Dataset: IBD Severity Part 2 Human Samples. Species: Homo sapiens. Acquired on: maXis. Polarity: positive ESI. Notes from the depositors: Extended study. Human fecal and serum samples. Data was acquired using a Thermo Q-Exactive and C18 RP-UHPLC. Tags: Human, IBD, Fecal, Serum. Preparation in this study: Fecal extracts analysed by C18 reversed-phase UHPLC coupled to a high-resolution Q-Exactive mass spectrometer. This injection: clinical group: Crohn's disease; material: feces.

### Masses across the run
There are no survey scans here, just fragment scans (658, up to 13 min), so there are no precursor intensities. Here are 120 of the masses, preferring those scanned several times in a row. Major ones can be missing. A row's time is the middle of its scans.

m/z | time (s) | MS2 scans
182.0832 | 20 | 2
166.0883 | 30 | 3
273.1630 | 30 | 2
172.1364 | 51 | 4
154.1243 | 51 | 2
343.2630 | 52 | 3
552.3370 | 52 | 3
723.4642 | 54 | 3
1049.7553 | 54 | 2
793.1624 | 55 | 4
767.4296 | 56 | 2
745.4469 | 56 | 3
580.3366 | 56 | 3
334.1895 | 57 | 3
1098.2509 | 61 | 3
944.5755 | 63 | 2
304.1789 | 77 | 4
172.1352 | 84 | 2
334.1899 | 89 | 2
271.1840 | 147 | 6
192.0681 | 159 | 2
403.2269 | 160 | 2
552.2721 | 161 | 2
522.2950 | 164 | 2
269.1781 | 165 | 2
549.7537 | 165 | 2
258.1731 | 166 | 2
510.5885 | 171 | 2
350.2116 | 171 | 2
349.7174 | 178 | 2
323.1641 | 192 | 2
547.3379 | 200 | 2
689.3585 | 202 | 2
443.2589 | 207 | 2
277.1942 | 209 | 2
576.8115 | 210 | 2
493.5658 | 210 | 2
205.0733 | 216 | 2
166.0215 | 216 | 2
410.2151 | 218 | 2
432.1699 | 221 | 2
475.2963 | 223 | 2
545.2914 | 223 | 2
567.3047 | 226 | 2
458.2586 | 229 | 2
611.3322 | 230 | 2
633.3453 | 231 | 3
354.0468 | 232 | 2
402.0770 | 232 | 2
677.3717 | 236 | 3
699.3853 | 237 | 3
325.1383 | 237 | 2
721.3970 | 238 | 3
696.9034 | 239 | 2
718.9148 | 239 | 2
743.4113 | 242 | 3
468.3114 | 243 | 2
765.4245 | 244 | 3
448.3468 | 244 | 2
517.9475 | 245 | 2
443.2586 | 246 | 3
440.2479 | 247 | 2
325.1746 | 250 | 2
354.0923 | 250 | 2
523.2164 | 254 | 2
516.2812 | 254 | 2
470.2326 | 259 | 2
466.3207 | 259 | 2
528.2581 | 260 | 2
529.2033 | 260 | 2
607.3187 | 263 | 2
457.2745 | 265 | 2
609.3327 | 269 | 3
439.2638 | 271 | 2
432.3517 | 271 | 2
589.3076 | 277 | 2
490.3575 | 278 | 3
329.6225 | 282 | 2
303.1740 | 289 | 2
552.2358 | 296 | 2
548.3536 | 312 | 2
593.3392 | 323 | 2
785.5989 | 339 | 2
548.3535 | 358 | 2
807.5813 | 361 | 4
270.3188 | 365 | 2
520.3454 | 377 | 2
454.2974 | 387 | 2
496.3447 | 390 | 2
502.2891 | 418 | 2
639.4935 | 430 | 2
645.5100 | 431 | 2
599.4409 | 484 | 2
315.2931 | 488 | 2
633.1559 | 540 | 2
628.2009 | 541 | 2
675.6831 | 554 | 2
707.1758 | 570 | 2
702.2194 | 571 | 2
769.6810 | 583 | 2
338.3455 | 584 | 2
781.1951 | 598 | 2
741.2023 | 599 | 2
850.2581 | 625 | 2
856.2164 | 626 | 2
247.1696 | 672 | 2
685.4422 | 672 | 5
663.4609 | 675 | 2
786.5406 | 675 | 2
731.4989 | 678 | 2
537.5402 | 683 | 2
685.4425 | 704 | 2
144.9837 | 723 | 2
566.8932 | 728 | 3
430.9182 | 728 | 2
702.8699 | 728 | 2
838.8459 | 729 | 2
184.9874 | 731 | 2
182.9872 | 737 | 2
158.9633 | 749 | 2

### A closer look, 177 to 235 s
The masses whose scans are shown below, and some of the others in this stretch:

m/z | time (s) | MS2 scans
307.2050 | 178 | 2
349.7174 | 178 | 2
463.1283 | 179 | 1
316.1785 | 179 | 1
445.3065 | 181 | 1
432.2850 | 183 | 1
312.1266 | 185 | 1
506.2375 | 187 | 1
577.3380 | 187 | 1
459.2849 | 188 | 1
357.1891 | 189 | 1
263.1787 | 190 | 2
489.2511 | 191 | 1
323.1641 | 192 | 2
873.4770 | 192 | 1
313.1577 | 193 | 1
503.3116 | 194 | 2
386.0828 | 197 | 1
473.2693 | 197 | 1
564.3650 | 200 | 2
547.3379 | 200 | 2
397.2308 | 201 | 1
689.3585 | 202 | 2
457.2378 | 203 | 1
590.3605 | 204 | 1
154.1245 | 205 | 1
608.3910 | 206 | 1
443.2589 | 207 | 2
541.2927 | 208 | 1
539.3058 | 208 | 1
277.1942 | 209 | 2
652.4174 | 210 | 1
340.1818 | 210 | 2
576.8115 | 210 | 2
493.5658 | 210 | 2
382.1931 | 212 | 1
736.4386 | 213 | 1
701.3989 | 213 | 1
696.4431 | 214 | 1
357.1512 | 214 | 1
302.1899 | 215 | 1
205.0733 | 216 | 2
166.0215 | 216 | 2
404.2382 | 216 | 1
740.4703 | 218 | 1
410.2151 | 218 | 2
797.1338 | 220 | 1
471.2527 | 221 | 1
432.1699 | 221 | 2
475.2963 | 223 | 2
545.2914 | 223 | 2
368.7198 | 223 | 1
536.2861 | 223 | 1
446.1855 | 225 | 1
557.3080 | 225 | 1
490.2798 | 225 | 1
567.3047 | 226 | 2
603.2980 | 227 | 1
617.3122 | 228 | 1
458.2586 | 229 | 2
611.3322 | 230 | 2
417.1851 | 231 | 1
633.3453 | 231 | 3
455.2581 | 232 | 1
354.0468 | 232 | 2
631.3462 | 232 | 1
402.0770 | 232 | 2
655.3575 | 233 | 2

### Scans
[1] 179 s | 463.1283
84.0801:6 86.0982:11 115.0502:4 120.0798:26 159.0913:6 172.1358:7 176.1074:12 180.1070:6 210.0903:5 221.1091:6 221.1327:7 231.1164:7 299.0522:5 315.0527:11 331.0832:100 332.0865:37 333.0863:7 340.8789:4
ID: Fragments with one fitting formula: 159.0913 C10H11N2+, 120.0798 C8H10N+, 84.0801 C5H10N+. Possible markers: 120.0798 (phenylalanine immonium). Formula: undetermined. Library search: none.

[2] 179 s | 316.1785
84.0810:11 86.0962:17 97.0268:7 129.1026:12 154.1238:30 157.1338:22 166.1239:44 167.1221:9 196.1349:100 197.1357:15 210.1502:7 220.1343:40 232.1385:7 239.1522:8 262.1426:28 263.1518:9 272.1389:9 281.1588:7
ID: Precursor loses 3 H2O to 262.1426. Fragments with one fitting formula: 86.0962 C5H12N+, 84.0810 C5H10N+. Possible markers: 86.0962 (leucine or isoleucine immonium). Formula: undetermined. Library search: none.

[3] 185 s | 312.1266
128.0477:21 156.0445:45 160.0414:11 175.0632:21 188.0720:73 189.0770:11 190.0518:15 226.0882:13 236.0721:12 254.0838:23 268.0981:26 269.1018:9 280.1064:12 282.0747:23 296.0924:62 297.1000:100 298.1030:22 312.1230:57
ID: Composition C18H18NO4+; not identified further.

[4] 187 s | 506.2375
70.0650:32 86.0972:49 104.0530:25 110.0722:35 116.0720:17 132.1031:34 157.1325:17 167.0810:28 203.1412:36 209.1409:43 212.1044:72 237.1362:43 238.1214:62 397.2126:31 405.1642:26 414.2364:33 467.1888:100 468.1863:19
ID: Fragments with one fitting formula: 167.0810 C8H11N2O2+, 157.1325 C8H17N2O+, 70.0650 C4H8N+. Possible markers: 70.0650 (proline immonium). Formula: undetermined. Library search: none.

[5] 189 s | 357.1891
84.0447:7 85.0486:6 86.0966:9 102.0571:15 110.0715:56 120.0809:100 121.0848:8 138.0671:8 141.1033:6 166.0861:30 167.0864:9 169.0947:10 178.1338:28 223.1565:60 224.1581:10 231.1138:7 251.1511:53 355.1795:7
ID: Fragments with one fitting formula: 166.0861 C9H12NO2+, 86.0966 C5H12N+. Formula: undetermined. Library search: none.

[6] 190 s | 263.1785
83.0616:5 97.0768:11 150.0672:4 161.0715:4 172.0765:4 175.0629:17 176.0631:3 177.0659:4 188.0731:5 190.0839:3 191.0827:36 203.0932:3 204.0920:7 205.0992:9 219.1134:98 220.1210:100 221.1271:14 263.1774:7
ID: Candidate ion formulas, none certain: C13H28O3P+ 0.12. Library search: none.

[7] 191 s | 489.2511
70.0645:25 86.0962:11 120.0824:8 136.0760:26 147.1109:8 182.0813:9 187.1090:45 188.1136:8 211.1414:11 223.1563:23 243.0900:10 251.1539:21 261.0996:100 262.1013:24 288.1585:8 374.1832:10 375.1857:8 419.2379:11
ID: Fragments with one fitting formula: 86.0962 C5H12N+, 70.0645 C4H8N+. Possible markers: 70.0645 (proline immonium). Formula: undetermined. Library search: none.

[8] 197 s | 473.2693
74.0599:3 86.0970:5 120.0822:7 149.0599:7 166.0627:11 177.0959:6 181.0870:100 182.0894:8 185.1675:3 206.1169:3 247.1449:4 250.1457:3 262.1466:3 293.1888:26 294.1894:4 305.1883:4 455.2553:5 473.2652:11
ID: Ion formula probably C26H37N2O6+.
Annotated peaks: m/z 149.0599 C9H9O2+; m/z 181.0870 C13H11N+•; m/z 293.1888 C21H25O+ loss of C5H12N2O5; m/z 473.2652 C26H37N2O6+ (precursor)

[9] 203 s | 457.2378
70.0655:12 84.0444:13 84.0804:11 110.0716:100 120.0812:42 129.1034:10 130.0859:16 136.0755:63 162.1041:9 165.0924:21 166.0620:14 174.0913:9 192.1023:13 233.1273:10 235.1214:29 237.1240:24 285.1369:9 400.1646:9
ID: Fragments with one fitting formula: 136.0755 C8H10NO+, 130.0859 C6H12NO2+, 84.0804 C5H10N+, 84.0444 C4H6NO+, 70.0655 C4H8N+. Possible markers: 136.0755 (tyrosine immonium). Formula: undetermined. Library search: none.

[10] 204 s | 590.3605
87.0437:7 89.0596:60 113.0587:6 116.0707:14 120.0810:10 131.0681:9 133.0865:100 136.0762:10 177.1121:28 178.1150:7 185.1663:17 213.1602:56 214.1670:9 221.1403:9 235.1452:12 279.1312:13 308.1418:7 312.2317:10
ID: Ion formula probably C30H48N5O7+.

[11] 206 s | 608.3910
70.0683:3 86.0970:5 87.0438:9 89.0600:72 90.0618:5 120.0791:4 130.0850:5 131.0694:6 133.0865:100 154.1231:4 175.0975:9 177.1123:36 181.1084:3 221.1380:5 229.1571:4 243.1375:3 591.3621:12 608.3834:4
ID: Composition C26H58NO14+; not identified further. This scan alone may not settle the call.

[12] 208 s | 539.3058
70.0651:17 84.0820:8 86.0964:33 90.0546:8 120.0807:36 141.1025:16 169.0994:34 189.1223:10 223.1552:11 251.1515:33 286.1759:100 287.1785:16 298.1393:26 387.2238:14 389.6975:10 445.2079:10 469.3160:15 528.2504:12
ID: Fragments with one fitting formula: 120.0807 C8H10N+, 90.0546 C3H8NO2+, 86.0964 C5H12N+, 70.0651 C4H8N+. Possible markers: 120.0807 (phenylalanine immonium), 86.0964 (leucine or isoleucine immonium), 70.0651 (proline immonium). Formula: undetermined. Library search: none.

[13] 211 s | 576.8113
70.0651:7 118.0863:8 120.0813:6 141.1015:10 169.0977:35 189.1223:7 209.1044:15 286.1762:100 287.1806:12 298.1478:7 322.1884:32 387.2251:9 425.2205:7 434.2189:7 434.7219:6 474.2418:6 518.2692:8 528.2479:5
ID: Fragments with one fitting formula: 141.1015 C7H13N2O+, 118.0863 C5H12NO2+, 70.0651 C4H8N+. Formula: undetermined. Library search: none.

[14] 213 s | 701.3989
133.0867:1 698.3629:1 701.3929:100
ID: Composition C30H62NaO16+; not identified further. Another ion of the same compound would help confirm this.

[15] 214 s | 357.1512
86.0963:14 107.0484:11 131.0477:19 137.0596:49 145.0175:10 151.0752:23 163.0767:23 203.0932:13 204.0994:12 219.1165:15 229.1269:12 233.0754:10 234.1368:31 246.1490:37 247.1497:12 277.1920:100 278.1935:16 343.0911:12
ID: Ion C16H25N2O5S+, likely [M+H]+ of C16H24N2O5S; structure open.

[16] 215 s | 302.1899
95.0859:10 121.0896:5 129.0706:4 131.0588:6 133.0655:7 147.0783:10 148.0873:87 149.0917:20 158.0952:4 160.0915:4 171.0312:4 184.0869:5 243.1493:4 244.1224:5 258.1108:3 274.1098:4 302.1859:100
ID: Candidate ion formulas, none certain: C15H29NO3P+ 0.17; C17H24N3O2+ 0.09. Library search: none.

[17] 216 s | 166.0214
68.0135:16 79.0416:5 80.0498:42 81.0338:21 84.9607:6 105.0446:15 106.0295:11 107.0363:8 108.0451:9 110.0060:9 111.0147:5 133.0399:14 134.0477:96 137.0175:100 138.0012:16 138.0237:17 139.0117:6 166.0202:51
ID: Formula: undetermined. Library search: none.

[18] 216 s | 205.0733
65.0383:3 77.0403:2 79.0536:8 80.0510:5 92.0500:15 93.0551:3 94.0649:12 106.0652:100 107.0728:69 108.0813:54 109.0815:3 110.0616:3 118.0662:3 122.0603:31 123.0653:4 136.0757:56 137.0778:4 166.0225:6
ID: Fragments with one fitting formula: 136.0757 C8H10NO+, 106.0652 C7H8N+, 94.0649 C6H8N+, 79.0536 C6H7+. Possible markers: 136.0757 (tyrosine immonium). Formula: undetermined. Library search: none.

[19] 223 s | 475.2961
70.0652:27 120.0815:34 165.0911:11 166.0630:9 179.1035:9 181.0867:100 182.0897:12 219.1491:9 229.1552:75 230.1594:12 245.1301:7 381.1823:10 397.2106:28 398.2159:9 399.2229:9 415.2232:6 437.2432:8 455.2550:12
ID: Ion C25H39N4O5+, likely [M+H]+ of C25H38N4O5; structure open.
Annotated peaks: m/z 70.0652 C4H8N+; m/z 165.0911 C10H13O2+; m/z 181.0867 C13H11N+•; m/z 229.1552 C14H19N3+•; m/z 245.1301 C19H17+; m/z 397.2106 C23H29N2O4+
Possible structures for C25H38N4O5 [M+H]+ (probability): CC(C)CC(NC(=O)C1CCCN1C(=O)C(NC(=O)C(N)Cc1ccccc1)C(C)C)C(=O)O (in silico): 0.05; CCC(C)C(NC(=O)C1CCCN1C(=O)C(NC(=O)C(N)Cc1ccccc1)C(C)C)C(=O)O (in silico): 0.05; none of these: 0.90

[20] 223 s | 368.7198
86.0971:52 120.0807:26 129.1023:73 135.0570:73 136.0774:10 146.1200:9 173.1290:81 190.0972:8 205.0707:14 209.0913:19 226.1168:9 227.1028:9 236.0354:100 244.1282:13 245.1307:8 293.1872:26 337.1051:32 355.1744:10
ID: Fragments with one fitting formula: 120.0807 C8H10N+. Possible markers: 120.0807 (phenylalanine immonium). Formula: undetermined. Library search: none.

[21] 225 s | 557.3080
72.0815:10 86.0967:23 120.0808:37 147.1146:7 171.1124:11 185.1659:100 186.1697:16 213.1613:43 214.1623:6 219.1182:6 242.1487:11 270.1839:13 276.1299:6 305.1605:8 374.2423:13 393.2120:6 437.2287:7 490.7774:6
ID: Fragments with one fitting formula: 120.0808 C8H10N+, 86.0967 C5H12N+. Possible markers: 120.0808 (phenylalanine immonium), 86.0967 (leucine or isoleucine immonium). Formula: undetermined. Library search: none.

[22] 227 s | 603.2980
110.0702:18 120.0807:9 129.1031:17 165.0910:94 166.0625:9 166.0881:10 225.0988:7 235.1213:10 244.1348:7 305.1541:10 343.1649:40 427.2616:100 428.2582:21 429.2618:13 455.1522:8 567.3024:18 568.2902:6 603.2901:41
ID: Fragments with one fitting formula: 120.0807 C8H10N+, 110.0702 C5H8N3+. Possible markers: 110.0702 (histidine immonium). Formula: undetermined. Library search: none.

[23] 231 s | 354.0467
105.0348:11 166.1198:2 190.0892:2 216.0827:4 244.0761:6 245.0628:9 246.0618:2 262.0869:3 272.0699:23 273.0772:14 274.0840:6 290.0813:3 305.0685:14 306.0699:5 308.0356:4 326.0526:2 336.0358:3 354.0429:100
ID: Ion C18H12NO5S+, likely [M+H]+ of C18H11NO5S; structure open.

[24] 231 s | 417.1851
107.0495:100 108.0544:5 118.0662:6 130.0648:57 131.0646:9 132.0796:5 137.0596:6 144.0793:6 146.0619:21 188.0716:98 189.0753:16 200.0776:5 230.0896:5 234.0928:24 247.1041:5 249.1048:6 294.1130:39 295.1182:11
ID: Fragments with one fitting formula: 144.0793 C10H10N+, 137.0596 C8H9O2+, 132.0796 C9H10N+, 130.0648 C9H8N+. Possible markers: 130.0648 (indole methylene). Formula: undetermined. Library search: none.

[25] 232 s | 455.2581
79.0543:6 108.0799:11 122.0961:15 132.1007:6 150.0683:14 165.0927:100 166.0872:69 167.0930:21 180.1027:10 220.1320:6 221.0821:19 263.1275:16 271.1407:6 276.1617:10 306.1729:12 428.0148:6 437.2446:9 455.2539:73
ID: Ion formula probably C26H35N2O5+.

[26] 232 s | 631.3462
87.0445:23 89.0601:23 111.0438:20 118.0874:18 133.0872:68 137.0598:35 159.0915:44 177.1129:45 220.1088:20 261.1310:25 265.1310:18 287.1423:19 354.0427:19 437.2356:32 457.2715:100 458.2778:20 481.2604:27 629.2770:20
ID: Fragments with one fitting formula: 159.0915 C10H11N2+, 111.0438 C6H7O2+. Possible markers: 159.0915 (tryptophan immonium). Formula: undetermined. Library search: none.

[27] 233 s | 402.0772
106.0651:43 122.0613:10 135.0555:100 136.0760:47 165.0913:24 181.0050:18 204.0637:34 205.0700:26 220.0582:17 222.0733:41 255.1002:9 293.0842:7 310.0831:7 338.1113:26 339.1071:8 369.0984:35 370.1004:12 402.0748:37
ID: Tentatively Cc1c(OCC(F)(F)F)ccnc1CS(=O)(=O)c1nc2ccc(O)cc2[nH]1 (C16H14F3N3O4S, [M+H]+).
Annotated peaks: m/z 122.0613 C4H9FNO2+; m/z 136.0760 C5H11FNO2+; m/z 205.0700 C9H10F3NO+•; m/z 402.0748 C16H15F3N3O4S+ (precursor)
Possible structures for C16H14F3N3O4S [M+H]+ (probability): Cc1c(OCC(F)(F)F)ccnc1CS(=O)(=O)c1nc2ccc(O)cc2[nH]1: 0.67; Cc1c(OCC(F)(F)F)cc[n+]([O-])c1CS(=O)(=O)c1nc2ccccc2[nH]1: 0.04; none of these: 0.29

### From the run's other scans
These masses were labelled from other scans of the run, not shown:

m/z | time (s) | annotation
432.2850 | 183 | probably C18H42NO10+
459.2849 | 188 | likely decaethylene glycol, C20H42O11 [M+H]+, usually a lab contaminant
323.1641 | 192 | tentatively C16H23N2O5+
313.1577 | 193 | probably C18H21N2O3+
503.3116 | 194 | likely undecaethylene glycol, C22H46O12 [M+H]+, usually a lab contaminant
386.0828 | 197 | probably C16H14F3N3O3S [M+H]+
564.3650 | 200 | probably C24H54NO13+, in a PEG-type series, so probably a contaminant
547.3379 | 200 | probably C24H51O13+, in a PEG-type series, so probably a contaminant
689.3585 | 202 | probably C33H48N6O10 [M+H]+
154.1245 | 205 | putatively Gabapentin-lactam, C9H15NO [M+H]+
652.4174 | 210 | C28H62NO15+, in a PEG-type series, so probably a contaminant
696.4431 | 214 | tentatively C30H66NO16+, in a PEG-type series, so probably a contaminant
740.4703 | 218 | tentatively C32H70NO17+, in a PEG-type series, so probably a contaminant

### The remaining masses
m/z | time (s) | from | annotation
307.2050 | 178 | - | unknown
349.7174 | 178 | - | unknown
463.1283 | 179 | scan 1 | unknown
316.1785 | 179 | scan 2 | unknown
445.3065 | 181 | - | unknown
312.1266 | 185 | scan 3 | probably C18H18NO4+
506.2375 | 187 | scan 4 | unknown
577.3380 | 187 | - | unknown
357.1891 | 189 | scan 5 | unknown
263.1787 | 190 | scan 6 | unknown
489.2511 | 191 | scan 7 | unknown
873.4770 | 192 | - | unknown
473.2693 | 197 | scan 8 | tentatively C26H37N2O6+
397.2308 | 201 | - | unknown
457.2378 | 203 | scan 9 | unknown
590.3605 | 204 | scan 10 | tentatively C30H48N5O7+
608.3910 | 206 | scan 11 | probably C26H58NO14+, in a PEG-type series, so probably a contaminant
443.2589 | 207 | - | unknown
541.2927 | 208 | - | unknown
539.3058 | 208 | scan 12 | unknown
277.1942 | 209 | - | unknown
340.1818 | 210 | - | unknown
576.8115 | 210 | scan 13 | unknown
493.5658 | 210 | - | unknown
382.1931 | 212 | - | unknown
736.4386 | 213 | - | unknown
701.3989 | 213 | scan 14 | probably C30H62NaO16+
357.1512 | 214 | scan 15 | probably C16H24N2O5S [M+H]+
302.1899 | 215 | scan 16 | unknown
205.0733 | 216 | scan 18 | unknown
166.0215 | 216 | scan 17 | unknown
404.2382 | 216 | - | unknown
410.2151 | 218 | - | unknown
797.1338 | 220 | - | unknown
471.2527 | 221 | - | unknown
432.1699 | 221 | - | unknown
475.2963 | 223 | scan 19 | probably C25H38N4O5 [M+H]+
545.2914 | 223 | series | probably a PEG-type polymer or detergent, one of a series 44.026 Da apart in neutral mass
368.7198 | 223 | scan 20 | unknown
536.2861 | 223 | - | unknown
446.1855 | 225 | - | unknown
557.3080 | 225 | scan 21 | unknown
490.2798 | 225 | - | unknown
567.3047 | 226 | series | probably a PEG-type polymer or detergent, one of a series 44.026 Da apart in neutral mass
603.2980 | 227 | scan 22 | unknown
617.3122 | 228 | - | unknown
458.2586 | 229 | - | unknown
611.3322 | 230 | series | probably a PEG-type polymer or detergent, one of a series 44.026 Da apart in neutral mass
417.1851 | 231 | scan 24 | unknown
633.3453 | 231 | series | probably a PEG-type polymer or detergent, one of a series 44.026 Da apart in neutral mass
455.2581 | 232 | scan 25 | tentatively C26H35N2O5+
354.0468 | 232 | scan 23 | probably C18H11NO5S [M+H]+
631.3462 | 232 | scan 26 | unknown
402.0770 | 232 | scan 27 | tentatively Cc1c(OCC(F)(F)F)ccnc1CS(=O)(=O)c1nc2ccc(O)cc2[nH]1, C16H14F3N3O4S [M+H]+
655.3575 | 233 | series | probably a PEG-type polymer or detergent, one of a series 44.026 Da apart in neutral mass